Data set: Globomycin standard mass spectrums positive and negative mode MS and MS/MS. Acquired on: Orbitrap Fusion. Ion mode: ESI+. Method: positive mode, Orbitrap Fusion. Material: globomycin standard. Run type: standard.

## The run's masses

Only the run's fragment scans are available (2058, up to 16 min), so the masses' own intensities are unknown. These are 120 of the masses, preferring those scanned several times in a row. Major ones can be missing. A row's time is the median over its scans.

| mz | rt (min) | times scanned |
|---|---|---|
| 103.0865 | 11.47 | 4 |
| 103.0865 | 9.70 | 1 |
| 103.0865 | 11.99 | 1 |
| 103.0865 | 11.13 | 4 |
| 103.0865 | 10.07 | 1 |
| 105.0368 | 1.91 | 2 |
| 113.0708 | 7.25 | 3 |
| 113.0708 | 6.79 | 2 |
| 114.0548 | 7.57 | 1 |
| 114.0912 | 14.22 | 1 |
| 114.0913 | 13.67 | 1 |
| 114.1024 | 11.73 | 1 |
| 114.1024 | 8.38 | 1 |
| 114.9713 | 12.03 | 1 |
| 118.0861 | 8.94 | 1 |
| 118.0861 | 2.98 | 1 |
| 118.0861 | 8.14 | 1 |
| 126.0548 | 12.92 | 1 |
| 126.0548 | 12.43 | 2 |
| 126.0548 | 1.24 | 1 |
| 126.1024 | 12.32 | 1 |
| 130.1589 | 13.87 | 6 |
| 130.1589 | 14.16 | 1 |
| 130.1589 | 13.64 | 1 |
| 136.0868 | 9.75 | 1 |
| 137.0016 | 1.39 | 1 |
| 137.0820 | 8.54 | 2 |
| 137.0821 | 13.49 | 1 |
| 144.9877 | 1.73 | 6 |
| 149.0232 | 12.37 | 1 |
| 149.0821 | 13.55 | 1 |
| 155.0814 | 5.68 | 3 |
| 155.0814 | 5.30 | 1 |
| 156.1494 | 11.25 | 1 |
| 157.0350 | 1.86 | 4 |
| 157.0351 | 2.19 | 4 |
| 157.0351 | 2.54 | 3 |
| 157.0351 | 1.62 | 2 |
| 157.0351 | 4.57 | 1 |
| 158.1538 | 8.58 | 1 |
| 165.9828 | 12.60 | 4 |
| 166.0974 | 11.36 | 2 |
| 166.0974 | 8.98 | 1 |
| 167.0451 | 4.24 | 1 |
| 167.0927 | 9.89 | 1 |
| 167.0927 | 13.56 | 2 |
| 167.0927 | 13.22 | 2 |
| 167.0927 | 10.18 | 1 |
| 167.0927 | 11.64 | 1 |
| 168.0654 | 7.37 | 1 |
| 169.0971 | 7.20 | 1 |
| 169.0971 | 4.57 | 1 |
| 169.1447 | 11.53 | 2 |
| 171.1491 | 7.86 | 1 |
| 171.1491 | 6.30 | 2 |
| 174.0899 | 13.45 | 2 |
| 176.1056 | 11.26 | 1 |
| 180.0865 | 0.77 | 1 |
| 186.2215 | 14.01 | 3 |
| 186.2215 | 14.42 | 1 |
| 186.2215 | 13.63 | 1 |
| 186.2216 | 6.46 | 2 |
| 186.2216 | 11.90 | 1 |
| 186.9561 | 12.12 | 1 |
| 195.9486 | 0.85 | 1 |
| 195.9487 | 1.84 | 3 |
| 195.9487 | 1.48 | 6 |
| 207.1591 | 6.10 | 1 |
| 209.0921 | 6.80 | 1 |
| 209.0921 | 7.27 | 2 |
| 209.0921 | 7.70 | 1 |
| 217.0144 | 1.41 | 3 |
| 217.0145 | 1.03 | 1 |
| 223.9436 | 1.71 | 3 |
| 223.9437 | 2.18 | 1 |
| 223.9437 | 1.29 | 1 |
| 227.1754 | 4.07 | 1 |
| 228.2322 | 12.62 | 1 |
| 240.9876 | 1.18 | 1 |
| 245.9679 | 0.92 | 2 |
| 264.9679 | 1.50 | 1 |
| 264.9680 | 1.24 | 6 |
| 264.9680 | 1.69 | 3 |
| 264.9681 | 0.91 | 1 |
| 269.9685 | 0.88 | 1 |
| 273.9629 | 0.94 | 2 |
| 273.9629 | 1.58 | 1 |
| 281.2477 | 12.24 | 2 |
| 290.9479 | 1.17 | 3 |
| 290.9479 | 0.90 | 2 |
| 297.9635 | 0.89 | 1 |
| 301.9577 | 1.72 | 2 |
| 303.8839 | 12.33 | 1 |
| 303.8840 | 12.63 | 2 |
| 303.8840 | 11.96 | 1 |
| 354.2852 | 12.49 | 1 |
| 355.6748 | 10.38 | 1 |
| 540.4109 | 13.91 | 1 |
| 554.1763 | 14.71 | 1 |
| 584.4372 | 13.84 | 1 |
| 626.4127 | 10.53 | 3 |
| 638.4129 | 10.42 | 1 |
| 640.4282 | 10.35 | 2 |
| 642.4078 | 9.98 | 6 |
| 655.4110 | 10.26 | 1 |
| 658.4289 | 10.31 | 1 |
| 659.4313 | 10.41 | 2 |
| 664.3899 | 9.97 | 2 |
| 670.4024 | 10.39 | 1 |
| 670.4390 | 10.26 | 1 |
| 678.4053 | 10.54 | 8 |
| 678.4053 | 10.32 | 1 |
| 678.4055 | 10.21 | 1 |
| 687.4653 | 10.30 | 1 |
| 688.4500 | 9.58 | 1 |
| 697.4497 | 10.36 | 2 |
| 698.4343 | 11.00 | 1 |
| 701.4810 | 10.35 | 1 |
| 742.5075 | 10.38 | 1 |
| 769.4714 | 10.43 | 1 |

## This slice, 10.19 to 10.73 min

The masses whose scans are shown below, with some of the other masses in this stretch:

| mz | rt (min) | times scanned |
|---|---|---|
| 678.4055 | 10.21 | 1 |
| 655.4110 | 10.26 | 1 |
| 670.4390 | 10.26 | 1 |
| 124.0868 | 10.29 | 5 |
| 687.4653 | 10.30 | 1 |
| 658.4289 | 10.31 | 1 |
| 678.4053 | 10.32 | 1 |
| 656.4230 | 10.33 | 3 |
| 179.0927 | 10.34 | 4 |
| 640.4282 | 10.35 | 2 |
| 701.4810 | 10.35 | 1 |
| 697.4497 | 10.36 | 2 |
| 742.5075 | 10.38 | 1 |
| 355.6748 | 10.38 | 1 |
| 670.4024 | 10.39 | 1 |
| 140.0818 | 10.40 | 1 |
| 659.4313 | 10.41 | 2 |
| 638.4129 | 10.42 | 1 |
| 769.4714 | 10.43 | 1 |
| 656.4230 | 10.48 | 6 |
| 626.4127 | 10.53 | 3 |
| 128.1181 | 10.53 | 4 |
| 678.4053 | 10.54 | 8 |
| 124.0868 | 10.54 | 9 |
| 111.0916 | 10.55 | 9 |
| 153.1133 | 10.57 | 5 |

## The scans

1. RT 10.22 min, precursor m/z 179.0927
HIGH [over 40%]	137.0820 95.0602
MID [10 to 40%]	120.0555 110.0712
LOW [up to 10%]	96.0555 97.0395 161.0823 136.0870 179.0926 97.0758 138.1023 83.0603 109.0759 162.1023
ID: The ion is C8H11N4O+. Estimated probability 1.00.
Fragment ions: 179.0926: C8H11N4O+ precursor; 137.0820: C6H9N4+ (loss of C2H2O); 120.0555: C6H6N3+ (loss of C2H5NO); 110.0712: C5H8N3+ (loss of C3H3NO); 97.0395: C4H5N2O+ (loss of C4H6N2); 96.0555: C4H6N3+ (loss of C4H5NO); 95.0602: C5H7N2+ (loss of C3H4N2O)

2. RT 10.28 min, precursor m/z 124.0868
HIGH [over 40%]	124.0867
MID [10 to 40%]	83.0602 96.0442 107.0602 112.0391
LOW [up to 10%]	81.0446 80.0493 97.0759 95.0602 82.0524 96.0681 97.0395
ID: The ion is C6H10N3+. Estimated probability 1.00.
Fragment ions: 124.0867: C6H10N3+ precursor; 107.0602: C6H7N2+ (loss of NH3); 97.0759: C5H9N2+ (loss of HCN); 95.0602: C5H7N2+ (loss of CH3N); 83.0602: C4H7N2+ (loss of C2H3N); 81.0446: C4H5N2+ (loss of C2H5N); 80.0493: C5H6N+ (loss of CH4N2)

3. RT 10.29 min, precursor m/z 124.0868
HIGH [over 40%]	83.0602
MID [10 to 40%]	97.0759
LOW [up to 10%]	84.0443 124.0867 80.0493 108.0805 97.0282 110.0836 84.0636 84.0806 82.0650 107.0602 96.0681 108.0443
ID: The ion is C6H10N3+. Estimated probability 1.00.
Fragment ions: 124.0867: C6H10N3+ precursor; 97.0759: C5H9N2+ (loss of HCN); 84.0806: C5H10N+ (loss of CN2); 83.0602: C4H7N2+ (loss of C2H3N); 82.0650: C5H8N+ (loss of CH2N2); 80.0493: C5H6N+ (loss of CH4N2)

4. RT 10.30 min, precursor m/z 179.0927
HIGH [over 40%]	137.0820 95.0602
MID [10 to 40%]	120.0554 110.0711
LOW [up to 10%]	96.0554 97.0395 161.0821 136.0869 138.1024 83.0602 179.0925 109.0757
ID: The ion is C8H11N4O+. Estimated probability 1.00.
Fragment ions: 179.0925: C8H11N4O+ precursor; 137.0820: C6H9N4+ (loss of C2H2O); 120.0554: C6H6N3+ (loss of C2H5NO); 110.0711: C5H8N3+ (loss of C3H3NO); 97.0395: C4H5N2O+ (loss of C4H6N2); 96.0554: C4H6N3+ (loss of C4H5NO); 95.0602: C5H7N2+ (loss of C3H4N2O)

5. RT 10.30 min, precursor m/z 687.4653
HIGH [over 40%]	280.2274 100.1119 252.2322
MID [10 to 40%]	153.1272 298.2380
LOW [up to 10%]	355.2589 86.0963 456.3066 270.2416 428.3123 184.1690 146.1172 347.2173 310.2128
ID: Likely formula C33H59N5O9 ([M+NH4]+, ion C33H63N6O9+). Estimated probability 0.74.
Chance of each structure for C33H59N5O9 [M+NH4]+: 0.36 CCCCCCC1OC(=O)CNC(=O)C(C(C)OC)NC(=O)C(CO)NC(=O)C(C(C)CC)NC(=O)C(CC(C)C)N(C)C(=O)C1C; 0.08 CCCCCCC1OC(=O)CNC(=O)C(C(C)O)NC(=O)CC(CO)NC(=O)C(C(C)CC)NC(=O)C(CC(C)C)N(C)C(=O)C1C; 0.05 CCCCCCC1OC(=O)CNC(=O)C(C(C)O)NC(=O)C(C(C)O)NC(=O)C(C(C)CC)NC(=O)C(CC(C)C)N(C)C(=O)C1C; 0.51 none of these
Fragment ions: 456.3066: C23H42N3O6+; 298.2380: C17H32NO3+; 280.2274: C17H30NO2+; 270.2416: C16H32NO2+; 252.2322: C16H30NO+; 153.1272: C10H17O+; 100.1119: C6H14N+; 86.0963: C5H12N+

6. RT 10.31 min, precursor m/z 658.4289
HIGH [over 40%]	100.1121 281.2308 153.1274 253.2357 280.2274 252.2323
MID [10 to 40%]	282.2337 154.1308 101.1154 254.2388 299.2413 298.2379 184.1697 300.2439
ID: Likely formula C32H57N5O9 ([M+H]+, ion C32H58N5O9+). What was isolated is the M+2 isotope of that ion. Estimated probability 0.90.

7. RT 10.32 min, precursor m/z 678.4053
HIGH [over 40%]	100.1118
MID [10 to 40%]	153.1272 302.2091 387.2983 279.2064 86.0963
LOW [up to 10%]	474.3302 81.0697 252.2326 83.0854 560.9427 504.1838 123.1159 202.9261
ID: Likely formula C32H57N5O9 ([M+Na]+, ion C32H57N5NaO9+). Estimated probability 0.95.
Chance of each structure for C32H57N5O9 [M+Na]+: 0.25 Globomycin, CCCCCCC1OC(=O)CN=C(O)C(C(C)O)N=C(O)C(CO)N=C(O)C(C(C)CC)N=C(O)C(CC(C)C)N(C)C(=O)C1C; 0.75 none of these
Fragment ions: 302.2091: C17H29NNaO2+; 279.2064: C16H27N2O2+; 252.2326: C16H30NO+; 153.1272: C10H17O+; 123.1159: C9H15+; 100.1118: C6H14N+; 86.0963: C5H12N+; 83.0854: C6H11+; 81.0697: C6H9+

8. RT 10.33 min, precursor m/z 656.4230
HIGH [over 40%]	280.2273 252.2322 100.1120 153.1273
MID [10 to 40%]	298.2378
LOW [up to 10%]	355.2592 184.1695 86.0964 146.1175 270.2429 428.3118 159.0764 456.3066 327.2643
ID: Likely formula C32H57N5O9 ([M+H]+, ion C32H58N5O9+). Estimated probability 1.00. Class: Peptidomimetics.
Chance of each structure for C32H57N5O9 [M+H]+: 0.11 Globomycin, CCCCCCC1OC(=O)CN=C(O)C(C(C)O)N=C(O)C(CO)N=C(O)C(C(C)CC)N=C(O)C(CC(C)C)N(C)C(=O)C1C; 0.89 none of these
Fragment ions: 428.3118: C22H42N3O5+; 355.2592: C19H35N2O4+; 298.2378: C17H32NO3+; 280.2273: C17H30NO2+; 270.2429: C16H32NO2+; 252.2322: C16H30NO+; 184.1695: C11H22NO+; 153.1273: C10H17O+; 146.1175: C7H16NO2+; 100.1120: C6H14N+; 86.0964: C5H12N+

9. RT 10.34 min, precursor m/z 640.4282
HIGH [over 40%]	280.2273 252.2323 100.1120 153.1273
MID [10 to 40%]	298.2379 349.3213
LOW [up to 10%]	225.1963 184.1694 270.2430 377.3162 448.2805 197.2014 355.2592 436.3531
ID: [M+H]+ of C32H57N5O8; a weak lead is CCCCCCC1OC(=O)CNC(=O)C(CC)NC(=O)C(CO)NC(=O)C(C(C)CC)NC(=O)C(CC(C)C)N(C)C(=O)C1C or something close to it. Estimated probability 0.50.
Fragment ions: 448.2805: C24H38N3O5+ (loss of C8H20N2O3); 436.3531: C25H46N3O3+; 377.3162: C23H41N2O2+; 355.2592: C19H35N2O4+; 349.3213: C22H41N2O+; 298.2379: C17H32NO3+; 280.2273: C17H30NO2+; 270.2430: C16H32NO2+; 252.2323: C16H30NO+; 225.1963: C13H25N2O+; 197.2014: C12H25N2+; 184.1694: C11H22NO+; 153.1273: C10H17O+; 100.1120: C6H14N+

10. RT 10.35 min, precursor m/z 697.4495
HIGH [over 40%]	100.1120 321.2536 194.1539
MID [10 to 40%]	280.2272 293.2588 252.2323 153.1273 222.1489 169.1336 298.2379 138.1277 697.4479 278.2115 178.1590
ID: [M+H]+ of C34H60N6O9; a weak lead is CCCCCCC1OC(=O)CNC(=O)C(C(O)CO)NC(=O)C(CN)NC(=O)C(C2CCCCC2)NC(=O)C(CC(C)C)N(C)C(=O)C1C or something close to it. Estimated probability 0.50.
Fragment ions: 697.4479: C34H61N6O9+ precursor; 321.2536: C19H33N2O2+; 298.2379: C17H32NO3+; 293.2588: C18H33N2O+; 280.2272: C17H30NO2+; 278.2115: C17H28NO2+; 252.2323: C16H30NO+; 222.1489: C13H20NO2+; 194.1539: C12H20NO+; 178.1590: C12H20N+; 169.1336: C9H17N2O+; 153.1273: C10H17O+; 138.1277: C9H16N+; 100.1120: C6H14N+

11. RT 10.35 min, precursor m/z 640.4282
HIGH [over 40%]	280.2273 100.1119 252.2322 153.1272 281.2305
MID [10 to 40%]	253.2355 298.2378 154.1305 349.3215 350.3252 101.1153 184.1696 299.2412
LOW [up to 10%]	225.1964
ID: Likely formula C32H57N5O8 ([M+H]+, ion C32H58N5O8+). Estimated probability 0.97.
Fragment ions: 349.3215: C22H41N2O+; 298.2378: C17H32NO3+; 280.2273: C17H30NO2+; 252.2322: C16H30NO+; 225.1964: C13H25N2O+; 184.1696: C11H22NO+; 153.1272: C10H17O+; 100.1119: C6H14N+

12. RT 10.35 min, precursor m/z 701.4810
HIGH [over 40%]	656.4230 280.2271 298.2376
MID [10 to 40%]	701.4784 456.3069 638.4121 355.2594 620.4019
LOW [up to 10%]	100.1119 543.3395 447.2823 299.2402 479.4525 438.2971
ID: Neutral losses: C2H7N to 656.4230.

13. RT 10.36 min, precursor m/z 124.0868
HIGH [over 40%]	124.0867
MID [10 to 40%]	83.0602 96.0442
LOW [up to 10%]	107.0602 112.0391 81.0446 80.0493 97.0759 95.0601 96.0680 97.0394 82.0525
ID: The ion is C6H10N3+. Estimated probability 1.00.
Fragment ions: 124.0867: C6H10N3+ precursor; 107.0602: C6H7N2+ (loss of NH3); 97.0759: C5H9N2+ (loss of HCN); 95.0601: C5H7N2+ (loss of CH3N); 83.0602: C4H7N2+ (loss of C2H3N); 81.0446: C4H5N2+ (loss of C2H5N); 80.0493: C5H6N+ (loss of CH4N2)

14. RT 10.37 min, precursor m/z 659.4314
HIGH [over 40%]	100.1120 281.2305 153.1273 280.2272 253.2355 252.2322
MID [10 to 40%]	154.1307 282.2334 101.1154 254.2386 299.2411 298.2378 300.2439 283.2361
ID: Low-mass fragments fit 153.1273 C10H17O+, 100.1120 C6H14N+.

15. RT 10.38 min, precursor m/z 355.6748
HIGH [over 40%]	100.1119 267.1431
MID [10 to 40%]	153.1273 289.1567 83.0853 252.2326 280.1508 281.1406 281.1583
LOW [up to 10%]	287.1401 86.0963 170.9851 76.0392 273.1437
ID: Low-mass fragments fit 153.1273 C10H17O+, 100.1119 C6H14N+, 86.0963 C5H12N+, 83.0853 C6H11+, 76.0392 C2H6NO2+.

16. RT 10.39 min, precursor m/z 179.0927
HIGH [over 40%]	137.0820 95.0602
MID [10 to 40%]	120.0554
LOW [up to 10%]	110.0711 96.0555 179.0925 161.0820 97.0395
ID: The ion is C8H11N4O+. Estimated probability 1.00.
Fragment ions: 179.0925: C8H11N4O+ precursor; 137.0820: C6H9N4+ (loss of C2H2O); 120.0554: C6H6N3+ (loss of C2H5NO); 110.0711: C5H8N3+ (loss of C3H3NO); 96.0555: C4H6N3+ (loss of C4H5NO); 95.0602: C5H7N2+ (loss of C3H4N2O)

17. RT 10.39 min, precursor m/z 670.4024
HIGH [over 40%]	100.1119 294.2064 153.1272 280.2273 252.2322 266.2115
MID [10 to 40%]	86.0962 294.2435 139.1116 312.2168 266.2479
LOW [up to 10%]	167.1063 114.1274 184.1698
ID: Ion formula probably C32H56N5O10+. Estimated probability 0.57. Class: Peptidomimetics.
Fragment ions: 294.2435: C18H32NO2+; 294.2064: C17H28NO3+; 280.2273: C17H30NO2+; 266.2479: C17H32NO+; 266.2115: C16H28NO2+; 252.2322: C16H30NO+; 184.1698: C11H22NO+; 167.1063: C10H15O2+; 153.1272: C10H17O+; 139.1116: C9H15O+; 114.1274: C7H16N+; 100.1119: C6H14N+; 86.0962: C5H12N+

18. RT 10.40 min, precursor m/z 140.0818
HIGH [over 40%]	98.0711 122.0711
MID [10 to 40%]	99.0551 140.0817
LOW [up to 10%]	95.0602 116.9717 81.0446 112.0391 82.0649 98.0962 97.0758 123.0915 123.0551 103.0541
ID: Likely formula C6H9N3O ([M+H]+, ion C6H10N3O+). Estimated probability 0.93. Class: Organonitrogen compounds.
Chance of each structure for C6H9N3O [M+H]+: 0.21 N-(2-methylpyrazol-3-yl)acetamide, CC(=O)Nc1ccnn1C; 0.06 4-Amino-5-hydroxymethyl-2-methylpyrimidine, Cc1ncc(CO)c(=N)[nH]1; 0.73 none of these
Fragment ions: 140.0817: C6H10N3O+ precursor; 123.0551: C6H7N2O+ (loss of NH3); 122.0711: C6H8N3+ (loss of H2O); 99.0551: C4H7N2O+ (loss of C2H3N); 98.0711: C4H8N3+ (loss of C2H2O); 97.0758: C5H9N2+ (loss of HNCO); 95.0602: C5H7N2+ (loss of CH3NO); 82.0649: C5H8N+ (loss of CH2N2O); 81.0446: C4H5N2+ (loss of C2H5NO)

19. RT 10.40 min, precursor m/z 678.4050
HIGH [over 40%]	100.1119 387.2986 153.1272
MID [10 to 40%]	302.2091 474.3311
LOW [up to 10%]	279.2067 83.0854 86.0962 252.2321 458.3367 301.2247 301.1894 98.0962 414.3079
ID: Likely formula C32H57N5O9 ([M+Na]+, ion C32H57N5NaO9+). Estimated probability 0.98. Class: Peptidomimetics.
Chance of each structure for C32H57N5O9 [M+Na]+: 0.25 Globomycin, CCCCCCC1OC(=O)CN=C(O)C(C(C)O)N=C(O)C(CO)N=C(O)C(C(C)CC)N=C(O)C(CC(C)C)N(C)C(=O)C1C; 0.75 none of these
Fragment ions: 302.2091: C17H29NNaO2+; 301.2247: C17H30N2NaO+; 252.2321: C16H30NO+; 153.1272: C10H17O+; 100.1119: C6H14N+; 98.0962: C6H12N+; 86.0962: C5H12N+; 83.0854: C6H11+

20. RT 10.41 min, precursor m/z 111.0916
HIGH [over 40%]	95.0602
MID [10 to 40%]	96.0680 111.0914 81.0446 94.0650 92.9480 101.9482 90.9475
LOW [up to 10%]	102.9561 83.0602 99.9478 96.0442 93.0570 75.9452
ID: The ion is C6H11N2+. Estimated probability 1.00.
Fragment ions: 111.0914: C6H11N2+ precursor; 95.0602: C5H7N2+ (loss of CH4); 94.0650: C6H8N+ (loss of NH3); 83.0602: C4H7N2+ (loss of C2H4); 81.0446: C4H5N2+ (loss of C2H6)

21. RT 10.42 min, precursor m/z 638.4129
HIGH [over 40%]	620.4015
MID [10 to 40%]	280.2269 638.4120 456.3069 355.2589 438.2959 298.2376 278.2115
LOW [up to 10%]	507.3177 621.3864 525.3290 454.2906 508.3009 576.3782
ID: The ion is C32H56N5O8+. This ion alone may not settle the call. Estimated probability 0.94.
Fragment ions: 638.4120: C32H56N5O8+ precursor; 621.3864: C32H53N4O8+ (loss of NH3); 620.4015: C32H54N5O7+ (loss of H2O); 508.3009: C26H42N3O7+ (loss of C6H14N2O); 507.3177: C26H43N4O6+ (loss of C6H13NO2); 456.3069: C23H42N3O6+ (loss of C9H14N2O2); 454.2906: C23H40N3O6+ (loss of C9H16N2O2); 438.2959: C23H40N3O5+; 355.2589: C19H35N2O4+; 298.2376: C17H32NO3+; 280.2269: C17H30NO2+; 278.2115: C17H28NO2+

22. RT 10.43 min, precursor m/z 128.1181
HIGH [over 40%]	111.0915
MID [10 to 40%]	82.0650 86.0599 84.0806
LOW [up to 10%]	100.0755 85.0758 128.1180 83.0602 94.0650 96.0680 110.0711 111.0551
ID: Likely formula C6H13N3 ([M+H]+, ion C6H14N3+). Estimated probability 0.91.
Fragment ions: 128.1180: C6H14N3+ precursor; 111.0915: C6H11N2+ (loss of NH3); 85.0758: C4H9N2+ (loss of C2H5N); 84.0806: C5H10N+ (loss of CH4N2); 83.0602: C4H7N2+ (loss of C2H7N); 82.0650: C5H8N+ (loss of CH6N2)

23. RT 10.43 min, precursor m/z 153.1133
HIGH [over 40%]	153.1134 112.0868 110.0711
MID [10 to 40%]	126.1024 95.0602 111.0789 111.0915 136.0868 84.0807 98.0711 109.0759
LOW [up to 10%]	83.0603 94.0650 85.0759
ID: The ion is C7H13N4+. Estimated probability 1.00.
Fragment ions: 153.1134: C7H13N4+ precursor; 136.0868: C7H10N3+ (loss of NH3); 126.1024: C6H12N3+ (loss of HCN); 112.0868: C5H10N3+ (loss of C2H3N); 111.0915: C6H11N2+ (loss of CH2N2); 110.0711: C5H8N3+ (loss of C2H5N); 109.0759: C6H9N2+ (loss of CH4N2); 98.0711: C4H8N3+ (loss of C3H5N); 95.0602: C5H7N2+ (loss of C2H6N2); 94.0650: C6H8N+ (loss of CH5N3); 85.0759: C4H9N2+ (loss of C3H4N2); 84.0807: C5H10N+ (loss of C2H3N3); 83.0603: C4H7N2+ (loss of C3H6N2)

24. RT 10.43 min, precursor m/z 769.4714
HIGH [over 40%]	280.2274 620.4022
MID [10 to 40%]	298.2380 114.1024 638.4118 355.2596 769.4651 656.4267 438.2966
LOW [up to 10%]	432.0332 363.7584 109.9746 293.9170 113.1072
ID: Low-mass fragments fit 114.1024 C5H12N3+, 113.1072 C6H13N2+.

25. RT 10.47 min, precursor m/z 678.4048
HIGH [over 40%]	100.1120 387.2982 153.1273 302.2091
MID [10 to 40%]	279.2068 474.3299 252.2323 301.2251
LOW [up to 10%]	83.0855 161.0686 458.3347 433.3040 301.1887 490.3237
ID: Likely formula C32H57N5O9 ([M+Na]+, ion C32H57N5NaO9+). Estimated probability 0.97. Class: Peptidomimetics.
Chance of each structure for C32H57N5O9 [M+Na]+: 0.25 Globomycin, CCCCCCC1OC(=O)CN=C(O)C(C(C)O)N=C(O)C(CO)N=C(O)C(C(C)CC)N=C(O)C(CC(C)C)N(C)C(=O)C1C; 0.75 none of these
Fragment ions: 387.2982: C22H40N2NaO2+; 302.2091: C17H29NNaO2+; 301.2251: C17H30N2NaO+; 301.1887: C16H26N2NaO2+; 252.2323: C16H30NO+; 161.0686: C7H10N2NaO+; 153.1273: C10H17O+; 100.1120: C6H14N+; 83.0855: C6H11+

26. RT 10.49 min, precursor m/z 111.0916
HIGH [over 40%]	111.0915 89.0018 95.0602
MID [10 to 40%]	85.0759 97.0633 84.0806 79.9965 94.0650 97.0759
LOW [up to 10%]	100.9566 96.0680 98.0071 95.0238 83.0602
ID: Ion formula probably C6H11N2+.

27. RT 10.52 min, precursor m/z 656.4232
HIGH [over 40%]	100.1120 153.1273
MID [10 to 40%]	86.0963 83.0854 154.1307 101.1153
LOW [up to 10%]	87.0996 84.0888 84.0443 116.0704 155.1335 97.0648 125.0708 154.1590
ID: Ion formula probably C32H58N5O9+. Estimated probability 0.74.
Fragment ions: 153.1273: C10H17O+; 116.0704: C5H10NO2+; 100.1120: C6H14N+; 86.0963: C5H12N+; 84.0443: C4H6NO+; 83.0854: C6H11+

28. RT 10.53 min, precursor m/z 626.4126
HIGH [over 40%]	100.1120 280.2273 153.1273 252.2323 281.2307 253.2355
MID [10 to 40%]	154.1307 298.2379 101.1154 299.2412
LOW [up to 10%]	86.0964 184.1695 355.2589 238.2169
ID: Likely formula C31H55N5O8 ([M+H]+, ion C31H56N5O8+). Estimated probability 0.97.
Fragment ions: 355.2589: C19H35N2O4+; 298.2379: C17H32NO3+; 280.2273: C17H30NO2+; 252.2323: C16H30NO+; 238.2169: C15H28NO+; 184.1695: C11H22NO+; 153.1273: C10H17O+; 100.1120: C6H14N+; 86.0964: C5H12N+

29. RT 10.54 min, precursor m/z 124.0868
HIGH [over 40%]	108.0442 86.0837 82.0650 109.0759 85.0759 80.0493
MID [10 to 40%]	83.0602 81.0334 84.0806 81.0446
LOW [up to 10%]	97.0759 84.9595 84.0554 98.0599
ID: The ion is C6H10N3+.

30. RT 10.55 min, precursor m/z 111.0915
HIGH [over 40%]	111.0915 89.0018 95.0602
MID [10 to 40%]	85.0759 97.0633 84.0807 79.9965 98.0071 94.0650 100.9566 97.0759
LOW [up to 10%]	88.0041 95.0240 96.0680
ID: Ion formula probably C6H11N2+.

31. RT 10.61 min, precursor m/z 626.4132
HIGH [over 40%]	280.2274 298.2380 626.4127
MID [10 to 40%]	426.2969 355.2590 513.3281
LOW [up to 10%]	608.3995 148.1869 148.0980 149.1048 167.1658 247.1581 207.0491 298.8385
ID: Likely formula C31H55N5O8 ([M+H]+, ion C31H56N5O8+). A better scan would help confirm this. Estimated probability 0.91.
Fragment ions: 626.4127: C31H56N5O8+ precursor; 608.3995: C31H54N5O7+ (loss of H2O); 513.3281: C25H45N4O7+ (loss of C6H11NO); 355.2590: C19H35N2O4+; 298.2380: C17H32NO3+; 280.2274: C17H30NO2+

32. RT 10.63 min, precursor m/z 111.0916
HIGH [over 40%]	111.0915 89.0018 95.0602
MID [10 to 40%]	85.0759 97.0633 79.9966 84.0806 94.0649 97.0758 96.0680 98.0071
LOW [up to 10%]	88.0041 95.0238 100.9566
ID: Ion formula probably C6H11N2+.

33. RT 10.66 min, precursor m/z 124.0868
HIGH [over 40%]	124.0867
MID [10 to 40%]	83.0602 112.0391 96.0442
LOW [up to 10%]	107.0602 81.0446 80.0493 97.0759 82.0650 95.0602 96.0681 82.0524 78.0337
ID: The ion is C6H10N3+. A better scan would help confirm this. Estimated probability 0.98.
Fragment ions: 124.0867: C6H10N3+ precursor; 107.0602: C6H7N2+ (loss of NH3); 97.0759: C5H9N2+ (loss of HCN); 83.0602: C4H7N2+ (loss of C2H3N); 81.0446: C4H5N2+ (loss of C2H5N); 80.0493: C5H6N+ (loss of CH4N2)

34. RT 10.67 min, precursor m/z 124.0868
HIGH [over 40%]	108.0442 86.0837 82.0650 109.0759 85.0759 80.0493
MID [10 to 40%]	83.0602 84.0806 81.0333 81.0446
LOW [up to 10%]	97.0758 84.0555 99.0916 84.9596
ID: The ion is C6H10N3+.

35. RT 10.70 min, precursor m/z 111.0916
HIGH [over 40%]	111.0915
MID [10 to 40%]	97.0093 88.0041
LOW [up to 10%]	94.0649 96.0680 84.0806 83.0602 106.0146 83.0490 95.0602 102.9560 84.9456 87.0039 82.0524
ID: The ion is C6H11N2+.

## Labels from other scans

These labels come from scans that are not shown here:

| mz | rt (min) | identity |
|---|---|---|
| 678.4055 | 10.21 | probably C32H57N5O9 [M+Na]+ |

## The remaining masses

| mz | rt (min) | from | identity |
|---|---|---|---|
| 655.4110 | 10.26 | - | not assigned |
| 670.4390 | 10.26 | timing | probably [M+H]+ of the molecule that gives 687.4653 (C33H59N5O9) |
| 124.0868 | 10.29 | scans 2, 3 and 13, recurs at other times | C6H10N3+ (perhaps background, or a peak's tail) |
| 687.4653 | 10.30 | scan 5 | probably C33H59N5O9 [M+NH4]+ |
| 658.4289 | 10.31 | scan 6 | perhaps an isotope peak of C32H58N5O9+ |
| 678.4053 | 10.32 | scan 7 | probably C32H57N5O9 [M+Na]+ |
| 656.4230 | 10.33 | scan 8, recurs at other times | probably C32H57N5O9 [M+H]+ (perhaps background, or a peak's tail) |
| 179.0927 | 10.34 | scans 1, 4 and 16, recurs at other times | C8H11N4O+ (perhaps background, or a peak's tail) |
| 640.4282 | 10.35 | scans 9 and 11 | tentatively CCCCCCC1OC(=O)CNC(=O)C(CC)NC(=O)C(CO)NC(=O)C(C(C)CC)NC(=O)C(CC(C)C)N(C)C(=O)C1C or an isomer, C32H57N5O8 [M+H]+ |
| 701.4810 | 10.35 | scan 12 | not assigned |
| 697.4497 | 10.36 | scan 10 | tentatively CCCCCCC1OC(=O)CNC(=O)C(C(O)CO)NC(=O)C(CN)NC(=O)C(C2CCCCC2)NC(=O)C(CC(C)C)N(C)C(=O)C1C or an isomer, C34H60N6O9 [M+H]+ |
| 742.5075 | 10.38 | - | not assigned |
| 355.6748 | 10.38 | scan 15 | not assigned |
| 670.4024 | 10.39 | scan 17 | tentatively C32H56N5O10+ |
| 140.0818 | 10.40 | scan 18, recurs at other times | probably C6H9N3O [M+H]+ (perhaps background, or a peak's tail) |
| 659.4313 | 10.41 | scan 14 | not assigned |
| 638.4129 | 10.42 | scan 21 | probably C32H56N5O8+ |
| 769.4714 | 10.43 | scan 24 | not assigned |
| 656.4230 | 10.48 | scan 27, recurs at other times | tentatively C32H58N5O9+ (perhaps background, or a peak's tail) |
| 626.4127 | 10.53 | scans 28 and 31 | probably C31H55N5O8 [M+H]+ |
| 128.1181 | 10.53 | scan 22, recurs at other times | probably C6H13N3 [M+H]+ (perhaps background, or a peak's tail) |
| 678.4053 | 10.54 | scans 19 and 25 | probably C32H57N5O9 [M+Na]+ |
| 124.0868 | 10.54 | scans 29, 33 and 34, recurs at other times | probably C6H10N3+ (perhaps background, or a peak's tail) |
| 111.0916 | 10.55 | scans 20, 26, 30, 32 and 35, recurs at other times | C6H11N2+ (perhaps background, or a peak's tail) |
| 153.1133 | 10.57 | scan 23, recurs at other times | C7H13N4+ (perhaps background, or a peak's tail) |

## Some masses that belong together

- At 10.30 min, 2 masses probably come from one molecule, C33H59N5O9: 687.4653 [M+NH4]+ and 670.4390 [M+H]+.